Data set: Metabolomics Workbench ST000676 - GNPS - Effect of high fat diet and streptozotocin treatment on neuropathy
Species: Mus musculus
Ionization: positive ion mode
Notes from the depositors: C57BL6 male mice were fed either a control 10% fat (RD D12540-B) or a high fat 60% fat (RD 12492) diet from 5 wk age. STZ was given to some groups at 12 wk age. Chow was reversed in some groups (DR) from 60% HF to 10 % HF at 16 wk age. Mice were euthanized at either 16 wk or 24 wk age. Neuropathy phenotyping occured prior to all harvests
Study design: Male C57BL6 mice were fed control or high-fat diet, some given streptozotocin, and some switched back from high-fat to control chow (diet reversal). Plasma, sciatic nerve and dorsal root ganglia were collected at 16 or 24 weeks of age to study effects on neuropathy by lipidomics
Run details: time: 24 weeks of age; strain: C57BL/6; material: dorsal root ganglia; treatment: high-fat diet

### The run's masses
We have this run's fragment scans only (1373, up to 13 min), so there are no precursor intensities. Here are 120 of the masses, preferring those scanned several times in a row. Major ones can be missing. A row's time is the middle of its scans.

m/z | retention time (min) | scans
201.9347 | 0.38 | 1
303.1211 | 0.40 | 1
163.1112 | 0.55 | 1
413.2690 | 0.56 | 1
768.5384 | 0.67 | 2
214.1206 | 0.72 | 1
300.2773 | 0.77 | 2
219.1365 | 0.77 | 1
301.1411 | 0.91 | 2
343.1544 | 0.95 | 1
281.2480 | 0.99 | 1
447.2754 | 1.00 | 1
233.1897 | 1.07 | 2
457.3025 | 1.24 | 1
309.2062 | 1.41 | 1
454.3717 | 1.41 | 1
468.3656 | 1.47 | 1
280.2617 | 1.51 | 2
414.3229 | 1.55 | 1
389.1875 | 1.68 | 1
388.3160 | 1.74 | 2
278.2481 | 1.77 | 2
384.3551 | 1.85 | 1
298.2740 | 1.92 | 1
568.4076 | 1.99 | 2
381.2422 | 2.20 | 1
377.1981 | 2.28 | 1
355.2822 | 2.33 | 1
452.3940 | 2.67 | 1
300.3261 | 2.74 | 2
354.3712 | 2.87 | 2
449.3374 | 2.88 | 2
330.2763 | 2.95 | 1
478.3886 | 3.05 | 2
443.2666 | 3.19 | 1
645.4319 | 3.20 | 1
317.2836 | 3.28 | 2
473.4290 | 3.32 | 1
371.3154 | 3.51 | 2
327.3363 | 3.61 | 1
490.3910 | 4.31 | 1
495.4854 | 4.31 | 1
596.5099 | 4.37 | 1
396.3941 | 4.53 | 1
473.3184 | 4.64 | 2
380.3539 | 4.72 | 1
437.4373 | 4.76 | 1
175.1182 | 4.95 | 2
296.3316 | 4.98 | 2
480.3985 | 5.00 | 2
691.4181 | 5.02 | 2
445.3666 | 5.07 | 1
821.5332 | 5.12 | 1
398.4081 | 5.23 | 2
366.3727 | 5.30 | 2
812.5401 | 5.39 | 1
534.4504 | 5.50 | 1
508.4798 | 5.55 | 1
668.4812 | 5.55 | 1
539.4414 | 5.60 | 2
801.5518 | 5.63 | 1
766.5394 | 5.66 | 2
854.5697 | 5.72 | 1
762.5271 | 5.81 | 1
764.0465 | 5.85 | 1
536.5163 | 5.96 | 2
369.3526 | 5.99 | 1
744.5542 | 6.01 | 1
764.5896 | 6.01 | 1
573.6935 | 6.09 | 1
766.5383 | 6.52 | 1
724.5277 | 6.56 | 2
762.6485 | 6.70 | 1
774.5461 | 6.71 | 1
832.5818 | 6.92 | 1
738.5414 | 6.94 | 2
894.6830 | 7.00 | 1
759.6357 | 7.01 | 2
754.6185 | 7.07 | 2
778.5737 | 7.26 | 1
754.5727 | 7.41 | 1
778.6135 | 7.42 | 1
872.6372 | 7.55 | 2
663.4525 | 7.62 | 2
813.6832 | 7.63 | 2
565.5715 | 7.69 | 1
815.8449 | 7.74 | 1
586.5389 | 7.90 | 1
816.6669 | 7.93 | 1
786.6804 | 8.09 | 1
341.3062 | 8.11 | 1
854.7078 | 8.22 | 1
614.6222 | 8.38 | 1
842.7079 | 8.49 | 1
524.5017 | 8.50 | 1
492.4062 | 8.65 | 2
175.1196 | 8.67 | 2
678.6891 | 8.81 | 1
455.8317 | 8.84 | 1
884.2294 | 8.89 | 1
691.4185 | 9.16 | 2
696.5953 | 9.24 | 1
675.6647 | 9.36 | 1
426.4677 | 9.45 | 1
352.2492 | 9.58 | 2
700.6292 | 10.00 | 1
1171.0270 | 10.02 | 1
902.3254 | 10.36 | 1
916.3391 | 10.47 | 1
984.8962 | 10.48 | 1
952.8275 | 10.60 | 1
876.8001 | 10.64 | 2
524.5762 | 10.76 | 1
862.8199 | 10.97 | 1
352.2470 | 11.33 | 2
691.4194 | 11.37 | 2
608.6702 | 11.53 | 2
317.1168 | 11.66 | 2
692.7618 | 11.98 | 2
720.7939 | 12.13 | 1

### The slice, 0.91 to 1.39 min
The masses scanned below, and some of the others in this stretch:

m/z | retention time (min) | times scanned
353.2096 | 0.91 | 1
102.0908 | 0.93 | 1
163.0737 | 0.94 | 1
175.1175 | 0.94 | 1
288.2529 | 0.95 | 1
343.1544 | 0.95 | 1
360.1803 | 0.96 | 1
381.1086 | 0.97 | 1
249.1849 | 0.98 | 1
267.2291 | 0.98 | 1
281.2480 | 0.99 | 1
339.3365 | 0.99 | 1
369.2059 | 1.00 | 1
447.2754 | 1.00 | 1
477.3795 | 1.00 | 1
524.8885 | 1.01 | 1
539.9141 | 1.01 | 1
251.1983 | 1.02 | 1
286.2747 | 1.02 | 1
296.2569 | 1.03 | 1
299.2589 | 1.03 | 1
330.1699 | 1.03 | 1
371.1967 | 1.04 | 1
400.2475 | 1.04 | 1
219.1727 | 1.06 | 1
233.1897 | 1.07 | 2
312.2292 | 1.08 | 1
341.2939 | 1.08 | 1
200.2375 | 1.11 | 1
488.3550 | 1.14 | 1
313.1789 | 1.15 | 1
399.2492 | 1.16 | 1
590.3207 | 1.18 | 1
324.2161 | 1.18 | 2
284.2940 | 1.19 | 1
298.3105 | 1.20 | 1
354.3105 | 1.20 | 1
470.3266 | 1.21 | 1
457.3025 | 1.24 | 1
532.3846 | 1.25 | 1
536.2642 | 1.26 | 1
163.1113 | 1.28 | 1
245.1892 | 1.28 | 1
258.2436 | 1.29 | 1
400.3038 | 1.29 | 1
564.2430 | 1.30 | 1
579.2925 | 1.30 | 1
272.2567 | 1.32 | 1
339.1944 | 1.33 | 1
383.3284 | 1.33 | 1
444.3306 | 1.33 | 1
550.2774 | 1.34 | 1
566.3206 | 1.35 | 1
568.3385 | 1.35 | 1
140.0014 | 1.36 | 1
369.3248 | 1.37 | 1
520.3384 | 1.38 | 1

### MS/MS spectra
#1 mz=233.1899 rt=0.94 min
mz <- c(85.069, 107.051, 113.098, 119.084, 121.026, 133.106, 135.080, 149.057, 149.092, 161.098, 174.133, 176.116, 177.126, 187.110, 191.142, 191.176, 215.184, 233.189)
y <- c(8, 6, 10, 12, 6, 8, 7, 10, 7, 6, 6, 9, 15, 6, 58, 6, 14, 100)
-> Ion formula C16H25O+; adduct and structure open. This scan alone may not settle the call.

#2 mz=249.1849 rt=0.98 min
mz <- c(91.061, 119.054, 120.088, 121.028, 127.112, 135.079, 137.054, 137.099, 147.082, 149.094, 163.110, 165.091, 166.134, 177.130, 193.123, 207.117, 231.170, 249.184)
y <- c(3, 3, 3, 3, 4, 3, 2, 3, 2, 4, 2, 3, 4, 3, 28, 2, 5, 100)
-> Ion C16H25O2+, likely [M+H]+ of C16H24O2; structure open. Estimated probability 0.72.
Ranked candidates for C16H24O2 [M+H]+:
  4-tert-butyl-3-methoxy-2-(3-methylbut-2-enyl)phenol, COc1c(C(C)(C)C)ccc(O)c1CC=C(C)C: 0.08
  1,2-dimethoxy-3,4,6-trimethyl-5-(3-methylbut-2-enyl)benzene, COc1c(C)c(C)c(CC=C(C)C)c(C)c1OC: 0.04
  something else: 0.88
Peak assignments:
  121.028 C7H5O2+
  127.112 C8H15O+
  165.091 C10H13O2+
  193.123 C12H17O2+
  249.184 C16H25O2+ (precursor)

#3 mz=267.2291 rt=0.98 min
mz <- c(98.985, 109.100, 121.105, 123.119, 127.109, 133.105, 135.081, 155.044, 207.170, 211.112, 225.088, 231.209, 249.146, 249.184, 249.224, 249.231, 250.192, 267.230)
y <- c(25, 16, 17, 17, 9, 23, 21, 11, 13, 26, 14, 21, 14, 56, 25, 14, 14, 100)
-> Mass differences fit 2 H2O to 231.209.

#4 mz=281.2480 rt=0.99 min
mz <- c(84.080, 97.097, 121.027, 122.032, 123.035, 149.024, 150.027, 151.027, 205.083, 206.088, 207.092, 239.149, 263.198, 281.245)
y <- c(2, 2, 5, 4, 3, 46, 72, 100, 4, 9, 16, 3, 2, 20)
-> Best ion formula, uncertain: C18H33O2+. Another ion of the same compound would help confirm this. Much of the strong signal is not assigned to this ion.

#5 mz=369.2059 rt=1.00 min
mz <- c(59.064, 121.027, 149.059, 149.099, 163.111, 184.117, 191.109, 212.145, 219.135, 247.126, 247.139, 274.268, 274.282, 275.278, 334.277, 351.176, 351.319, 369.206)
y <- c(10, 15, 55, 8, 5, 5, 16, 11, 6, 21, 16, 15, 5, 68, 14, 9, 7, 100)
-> Best ion formula, uncertain: C23H29O4+.

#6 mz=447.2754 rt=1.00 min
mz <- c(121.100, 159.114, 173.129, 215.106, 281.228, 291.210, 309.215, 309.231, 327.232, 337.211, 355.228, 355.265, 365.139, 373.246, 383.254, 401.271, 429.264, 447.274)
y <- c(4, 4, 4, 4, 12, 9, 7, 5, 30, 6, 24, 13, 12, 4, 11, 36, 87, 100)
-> Mass differences fit H2O to 429.264, CH2O2 to 401.271.

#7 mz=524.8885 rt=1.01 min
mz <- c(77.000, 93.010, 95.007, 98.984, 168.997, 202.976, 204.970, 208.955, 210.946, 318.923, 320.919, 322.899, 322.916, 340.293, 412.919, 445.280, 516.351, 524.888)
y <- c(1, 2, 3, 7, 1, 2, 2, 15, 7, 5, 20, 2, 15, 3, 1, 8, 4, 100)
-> Likely inorganic or metal-containing ion. Estimated probability 0.80.

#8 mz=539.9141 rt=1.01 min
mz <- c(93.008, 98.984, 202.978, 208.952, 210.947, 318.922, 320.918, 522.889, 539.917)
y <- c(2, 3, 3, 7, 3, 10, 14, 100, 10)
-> Likely inorganic or metal-containing ion. Estimated probability 0.80.

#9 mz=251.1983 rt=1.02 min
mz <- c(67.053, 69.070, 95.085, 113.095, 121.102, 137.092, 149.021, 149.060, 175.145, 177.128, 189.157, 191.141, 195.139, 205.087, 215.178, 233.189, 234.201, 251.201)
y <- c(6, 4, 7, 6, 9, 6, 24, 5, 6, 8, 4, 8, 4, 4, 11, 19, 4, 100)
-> Mass differences fit 2 H2O to 215.178. Fragments with one fitting formula: 95.085 C7H11+, 69.070 C5H9+, 67.053 C5H7+.

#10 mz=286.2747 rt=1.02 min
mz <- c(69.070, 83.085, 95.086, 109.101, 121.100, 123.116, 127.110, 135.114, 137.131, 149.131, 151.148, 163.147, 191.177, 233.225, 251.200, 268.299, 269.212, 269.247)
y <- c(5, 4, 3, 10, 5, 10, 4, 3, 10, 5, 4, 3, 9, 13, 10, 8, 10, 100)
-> Candidate ion formulas, none certain: C17H36NO2+, score 0.82. If right, neutral C17H35NO2, [M+H]+. If C17H36NO2+: fragment formulas: 269.247 C17H33O2+, 233.225 C17H29+, 123.116 C9H15+, 109.101 C8H13+, 83.085 C6H11+, 69.070 C5H9+.

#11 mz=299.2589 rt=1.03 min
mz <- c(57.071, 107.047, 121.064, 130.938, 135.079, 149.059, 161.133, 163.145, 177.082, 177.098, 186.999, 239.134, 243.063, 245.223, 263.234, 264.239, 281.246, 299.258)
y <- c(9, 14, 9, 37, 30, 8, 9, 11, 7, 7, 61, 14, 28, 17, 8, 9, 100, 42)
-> Ion C18H35O3+, likely [M+H]+ of C18H34O3; structure open.

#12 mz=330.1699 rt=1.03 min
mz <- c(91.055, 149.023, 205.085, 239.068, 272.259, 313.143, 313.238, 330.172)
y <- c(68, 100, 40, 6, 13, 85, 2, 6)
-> Ion formula C19H24NO4+; adduct and structure open. Estimated probability 1.00. Likely class: Benzene and substituted derivatives.
Peak assignments:
  91.055 C7H7+
  149.023 C8H5O3+
  205.085 C12H13O3+
  313.143 C19H21O4+
  330.172 C19H24NO4+ (precursor)

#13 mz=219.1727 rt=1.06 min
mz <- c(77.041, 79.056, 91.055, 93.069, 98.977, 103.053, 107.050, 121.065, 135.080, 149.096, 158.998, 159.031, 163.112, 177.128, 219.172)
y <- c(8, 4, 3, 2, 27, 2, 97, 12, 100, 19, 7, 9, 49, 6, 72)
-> Fragments with one fitting formula: 107.050 C7H7O+. Candidate ion formulas, none certain: C15H23O+, score 0.43.

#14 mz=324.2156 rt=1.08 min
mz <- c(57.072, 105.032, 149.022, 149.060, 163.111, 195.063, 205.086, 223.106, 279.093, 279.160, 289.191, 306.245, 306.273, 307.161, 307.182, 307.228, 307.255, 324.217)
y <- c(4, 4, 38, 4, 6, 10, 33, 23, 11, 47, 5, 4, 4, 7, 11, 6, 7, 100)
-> Ion formula C18H30NO4+; adduct and structure open. This scan alone may not settle the call.

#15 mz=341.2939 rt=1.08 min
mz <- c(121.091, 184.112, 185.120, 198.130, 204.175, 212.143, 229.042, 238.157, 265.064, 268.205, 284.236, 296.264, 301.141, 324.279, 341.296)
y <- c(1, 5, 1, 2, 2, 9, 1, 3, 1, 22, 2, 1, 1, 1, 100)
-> Ion C23H37N2+, likely [M+H]+ of C23H36N2; structure open. Estimated probability 0.94.
Ranked candidates for C23H36N2 [M+H]+:
  CC1(C)CC=C(c2cc(C3CC(C)(C)NC(C)(C)C3)ccc2N)CC1: 0.06
  CCCCN=C1C(Nc2c(C(C)C)cccc2C(C)C)=C(C)CC1C: 0.04
  something else: 0.90
Peak assignments:
  184.112 C13H14N+
  204.175 C14H22N+
  212.143 C15H18N+
  268.205 C19H26N+
  284.236 C20H30N+
  341.296 C23H37N2+ (precursor)

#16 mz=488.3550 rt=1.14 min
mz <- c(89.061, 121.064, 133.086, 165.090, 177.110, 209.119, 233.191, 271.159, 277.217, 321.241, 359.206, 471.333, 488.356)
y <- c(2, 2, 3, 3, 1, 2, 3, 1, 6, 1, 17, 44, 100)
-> Likely CC(C)(C)CC(C)(C)c1ccc(OCCOCCOCCOCCOCCOCCO)cc1 (C26H46O7, [M+NH4]+). Estimated probability 0.78. Likely class: Benzene and substituted derivatives.
Ranked candidates for C26H46O7 [M+NH4]+:
  CC(C)(C)CC(C)(C)c1ccc(OCCOCCOCCOCCOCCOCCO)cc1: 0.78
  something else: 0.22
Peak assignments:
  121.064 C8H9O+
  165.090 C10H13O2+
  233.191 C16H25O+ from *CCOc1ccc(C(C)(C)CC(C)(C)C)cc1
  359.206 C18H31O7+ from *c1ccc(OCCOCCOCCOCCOCCOCCO)cc1
  471.333 C26H47O7+
  488.356 C26H50NO7+ (precursor)

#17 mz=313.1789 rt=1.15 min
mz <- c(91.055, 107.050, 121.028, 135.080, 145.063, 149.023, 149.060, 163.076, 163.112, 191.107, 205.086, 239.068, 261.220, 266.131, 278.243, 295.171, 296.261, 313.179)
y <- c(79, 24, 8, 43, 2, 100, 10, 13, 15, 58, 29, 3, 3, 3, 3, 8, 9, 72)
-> Ion C20H25O3+, likely [M+H]+ of C20H24O3; structure open. Estimated probability 0.86.
Peak assignments:
  121.028 C7H5O2+
  135.080 C9H11O+
  149.023 C8H5O3+
  149.060 C9H9O2+
  163.076 C10H11O2+
  163.112 C11H15O+
  191.107 C12H15O2+
  205.086 C12H13O3+
  295.171 C20H23O2+
  313.179 C20H25O3+ (precursor)

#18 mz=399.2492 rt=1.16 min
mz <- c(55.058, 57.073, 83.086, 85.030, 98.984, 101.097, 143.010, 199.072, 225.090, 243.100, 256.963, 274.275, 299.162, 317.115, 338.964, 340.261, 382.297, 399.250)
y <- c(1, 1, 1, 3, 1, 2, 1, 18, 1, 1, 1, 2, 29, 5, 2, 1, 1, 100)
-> Putatively Tri(butoxyethyl)phosphate (C18H39O7P, [M+H]+): CCCCOCCOP(=O)(OCCOCCCC)OCCOCCCC The spectrum does not separate it from CCCCOC(C)OP(=O)(OC(C)OCCCC)OC(C)OCCCC. Class: Organic acids and derivatives / Organic phosphoric acids and derivatives.
Peak assignments:
  83.086 C6H11+
  98.984 H4O4P+
  101.097 C6H13O+
  143.010 C2H8O5P+
  199.072 C6H16O5P+
  243.100 C8H20O6P+
  299.162 C12H28O6P+
  399.250 C18H40O7P+ (precursor)

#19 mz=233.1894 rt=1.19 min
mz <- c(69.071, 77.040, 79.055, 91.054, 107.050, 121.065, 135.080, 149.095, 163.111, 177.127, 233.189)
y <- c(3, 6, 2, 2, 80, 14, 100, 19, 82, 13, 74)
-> Ion formula C16H25O+; adduct and structure open. Estimated probability 1.00.
Peak assignments:
  107.050 C7H7O+
  121.065 C8H9O+
  135.080 C9H11O+
  149.095 C10H13O+
  163.111 C11H15O+
  177.127 C12H17O+
  233.189 C16H25O+ (precursor)

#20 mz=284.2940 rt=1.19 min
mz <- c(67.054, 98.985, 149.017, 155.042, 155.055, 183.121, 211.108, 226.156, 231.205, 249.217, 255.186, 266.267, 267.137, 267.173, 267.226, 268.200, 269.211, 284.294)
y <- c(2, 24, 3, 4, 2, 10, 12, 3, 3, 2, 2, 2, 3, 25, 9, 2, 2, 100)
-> Best ion formula, uncertain: C18H38NO+.

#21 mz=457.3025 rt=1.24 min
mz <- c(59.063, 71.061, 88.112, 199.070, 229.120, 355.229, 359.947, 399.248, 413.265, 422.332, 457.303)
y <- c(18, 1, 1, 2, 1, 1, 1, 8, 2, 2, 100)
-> Fragments with one fitting formula: 88.112 C5H14N+, 71.061 C3H7N2+.

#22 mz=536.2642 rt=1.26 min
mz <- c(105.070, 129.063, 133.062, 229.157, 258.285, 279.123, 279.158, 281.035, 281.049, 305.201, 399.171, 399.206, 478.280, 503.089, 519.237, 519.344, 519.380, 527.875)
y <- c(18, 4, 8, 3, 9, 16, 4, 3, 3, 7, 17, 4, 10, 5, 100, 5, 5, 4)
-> Mass differences fit NH3 to 519.237. Fragments with one fitting formula: 105.070 C8H9+.

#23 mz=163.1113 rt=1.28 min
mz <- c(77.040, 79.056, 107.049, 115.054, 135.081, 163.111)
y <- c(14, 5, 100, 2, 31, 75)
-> Ion formula C11H15O+; adduct and structure open. Estimated probability 0.91.
Peak assignments:
  107.049 C7H7O+
  135.081 C9H11O+
  163.111 C11H15O+ (precursor)

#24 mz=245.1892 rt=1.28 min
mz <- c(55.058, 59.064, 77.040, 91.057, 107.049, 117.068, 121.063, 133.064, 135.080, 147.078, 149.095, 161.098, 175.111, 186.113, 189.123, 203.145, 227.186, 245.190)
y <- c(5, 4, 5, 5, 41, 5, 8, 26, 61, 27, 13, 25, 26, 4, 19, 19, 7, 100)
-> Best ion formula, uncertain: C17H25O+. This spectrum alone may not be enough to confirm it. Estimated probability 0.52.
Peak assignments:
  107.049 C7H7O+
  133.064 C9H9O+
  135.080 C9H11O+
  175.111 C12H15O+
  245.190 C17H25O+ (precursor)

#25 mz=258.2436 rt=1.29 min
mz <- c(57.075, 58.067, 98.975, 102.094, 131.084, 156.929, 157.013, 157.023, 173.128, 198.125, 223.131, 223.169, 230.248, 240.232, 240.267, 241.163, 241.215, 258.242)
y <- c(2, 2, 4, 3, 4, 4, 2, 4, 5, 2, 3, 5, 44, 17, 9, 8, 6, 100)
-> Mass differences fit H2O to 240.232. Candidate ion formulas, none certain: C15H32NO2+, score 0.63. If right, neutral C15H31NO2, [M+H]+. If C15H32NO2+: peaks explained: 241.215 C15H29O2+, 240.232 C15H30NO+, 230.248 C14H32NO+.

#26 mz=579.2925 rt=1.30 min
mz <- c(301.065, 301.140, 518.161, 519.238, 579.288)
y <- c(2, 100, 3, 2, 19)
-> Best ion formula, uncertain: C32H44NaO8+. Estimated probability 0.73.
Peak assignments:
  301.140 C16H22NaO4+
  579.288 C32H44NaO8+ (precursor)

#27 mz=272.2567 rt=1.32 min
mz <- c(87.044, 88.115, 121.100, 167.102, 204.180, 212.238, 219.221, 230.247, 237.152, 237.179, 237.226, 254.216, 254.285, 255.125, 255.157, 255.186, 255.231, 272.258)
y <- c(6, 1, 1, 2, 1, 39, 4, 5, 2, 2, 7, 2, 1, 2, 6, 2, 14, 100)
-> Best ion formula, uncertain: C16H34NO2+. This scan alone may not settle the call. Estimated probability 0.84.
Peak assignments:
  87.044 C4H7O2+
  212.238 C14H30N+
  230.247 C14H32NO+
  255.231 C16H31O2+
  272.258 C16H34NO2+ (precursor)

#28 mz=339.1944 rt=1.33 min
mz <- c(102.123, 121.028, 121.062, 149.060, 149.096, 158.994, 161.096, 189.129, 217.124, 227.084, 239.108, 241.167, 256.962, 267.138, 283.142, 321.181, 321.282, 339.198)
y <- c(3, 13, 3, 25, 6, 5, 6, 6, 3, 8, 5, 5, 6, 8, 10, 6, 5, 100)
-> Ion formula C22H27O3+; adduct and structure open.

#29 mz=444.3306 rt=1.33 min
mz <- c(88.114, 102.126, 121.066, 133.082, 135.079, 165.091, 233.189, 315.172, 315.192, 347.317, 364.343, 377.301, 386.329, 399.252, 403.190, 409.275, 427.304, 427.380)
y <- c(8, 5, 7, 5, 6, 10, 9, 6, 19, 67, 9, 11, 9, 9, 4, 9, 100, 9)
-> Mass differences fit NH3 to 427.304. Fragments with one fitting formula: 121.066 C8H9O+.

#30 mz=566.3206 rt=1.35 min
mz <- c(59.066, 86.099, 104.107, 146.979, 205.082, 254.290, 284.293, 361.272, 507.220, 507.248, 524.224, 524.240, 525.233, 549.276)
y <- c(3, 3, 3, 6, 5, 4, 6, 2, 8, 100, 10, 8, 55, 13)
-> Lipid LPC 20:4 (C28H50NO7P, [M+Na]+); chains and positions are not fixed. Another ion of the same compound would help confirm this. Estimated probability 0.92.
Peak assignments:
  284.293 C18H38NO+
  507.248 C25H41NaO7P+

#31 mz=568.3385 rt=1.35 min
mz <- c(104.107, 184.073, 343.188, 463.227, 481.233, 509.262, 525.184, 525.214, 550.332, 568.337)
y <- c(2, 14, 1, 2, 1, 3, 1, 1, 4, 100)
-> Probably LPC 22:6, C30H50NO7P, as [M+H]+. Estimated probability 0.80.
Peak assignments:
  104.107 C5H14NO+
  184.073 C5H15NO4P+
  343.188 C14H32O7P+
  481.233 C25H38O7P+
  550.332 C30H49NO6P+
  568.337 C30H51NO7P+ (precursor)

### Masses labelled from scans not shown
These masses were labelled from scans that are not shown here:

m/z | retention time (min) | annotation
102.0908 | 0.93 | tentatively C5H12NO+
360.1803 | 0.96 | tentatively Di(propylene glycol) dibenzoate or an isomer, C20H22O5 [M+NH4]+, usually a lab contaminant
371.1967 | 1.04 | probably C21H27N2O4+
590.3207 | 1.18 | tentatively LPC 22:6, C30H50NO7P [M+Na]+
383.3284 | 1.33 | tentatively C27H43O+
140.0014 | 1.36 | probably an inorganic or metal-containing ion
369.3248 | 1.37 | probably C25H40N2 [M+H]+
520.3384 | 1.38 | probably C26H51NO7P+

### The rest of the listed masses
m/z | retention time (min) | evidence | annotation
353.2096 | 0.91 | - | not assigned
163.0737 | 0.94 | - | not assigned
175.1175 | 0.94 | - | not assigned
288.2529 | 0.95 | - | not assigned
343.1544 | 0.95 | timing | probably [M+H]+ of the molecule that gives 360.1803 (tentatively Di(propylene glycol) dibenzoate or an isomer), usually a lab contaminant
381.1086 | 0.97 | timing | probably [M+K]+ of the molecule that gives 360.1803 (tentatively Di(propylene glycol) dibenzoate or an isomer), usually a lab contaminant
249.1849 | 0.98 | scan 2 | probably C16H24O2 [M+H]+
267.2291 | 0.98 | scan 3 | not assigned
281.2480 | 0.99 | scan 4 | tentatively C18H33O2+ (the spectrum may be mixed)
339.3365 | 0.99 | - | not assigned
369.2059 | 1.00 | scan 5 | tentatively C23H29O4+
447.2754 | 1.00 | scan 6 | not assigned
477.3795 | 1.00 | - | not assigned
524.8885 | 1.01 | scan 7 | probably an inorganic or metal-containing ion
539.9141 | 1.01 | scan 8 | probably an inorganic or metal-containing ion
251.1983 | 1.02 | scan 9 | not assigned
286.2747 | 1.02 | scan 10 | not assigned
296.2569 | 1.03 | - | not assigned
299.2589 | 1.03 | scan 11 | probably C18H34O3 [M+H]+
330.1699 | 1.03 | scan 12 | C19H24NO4+
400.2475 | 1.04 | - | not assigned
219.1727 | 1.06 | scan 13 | not assigned
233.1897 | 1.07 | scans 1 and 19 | probably C16H25O+
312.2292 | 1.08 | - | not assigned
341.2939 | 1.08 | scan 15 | probably C23H36N2 [M+H]+
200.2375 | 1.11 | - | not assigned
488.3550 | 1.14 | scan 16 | likely CC(C)(C)CC(C)(C)c1ccc(OCCOCCOCCOCCOCCOCCO)cc1, C26H46O7 [M+NH4]+, usually a lab contaminant
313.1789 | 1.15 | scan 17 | probably C20H24O3 [M+H]+
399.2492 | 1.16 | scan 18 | putatively Tri(butoxyethyl)phosphate or an isomer, C18H39O7P [M+H]+, usually a lab contaminant
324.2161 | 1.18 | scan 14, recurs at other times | probably C18H30NO4+ (perhaps background, or a peak's tail)
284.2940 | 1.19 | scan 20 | tentatively C18H38NO+
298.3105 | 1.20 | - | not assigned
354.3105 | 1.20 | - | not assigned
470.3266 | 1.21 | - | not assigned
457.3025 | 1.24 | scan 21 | not assigned
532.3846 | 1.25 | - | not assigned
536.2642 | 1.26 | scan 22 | not assigned
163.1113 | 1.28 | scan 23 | C11H15O+
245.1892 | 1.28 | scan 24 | tentatively C17H25O+
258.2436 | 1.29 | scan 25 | not assigned
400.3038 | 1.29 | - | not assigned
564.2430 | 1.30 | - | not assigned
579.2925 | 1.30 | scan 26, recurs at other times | tentatively C32H44NaO8+ (perhaps background, or a peak's tail)
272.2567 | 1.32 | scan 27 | tentatively C16H34NO2+
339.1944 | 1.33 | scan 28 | probably C22H27O3+
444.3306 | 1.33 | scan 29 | not assigned
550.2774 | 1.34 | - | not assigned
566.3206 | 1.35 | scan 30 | likely LPC 20:4, C28H50NO7P [M+Na]+
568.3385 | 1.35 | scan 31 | likely LPC 22:6, C30H50NO7P [M+H]+

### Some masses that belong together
- At 0.96 min, 3 masses probably come from one molecule, tentatively Di(propylene glycol) dibenzoate or an isomer (C20H22O5), usually a lab contaminant: 360.1803 [M+NH4]+, 343.1544 [M+H]+ and 381.1086 [M+K]+.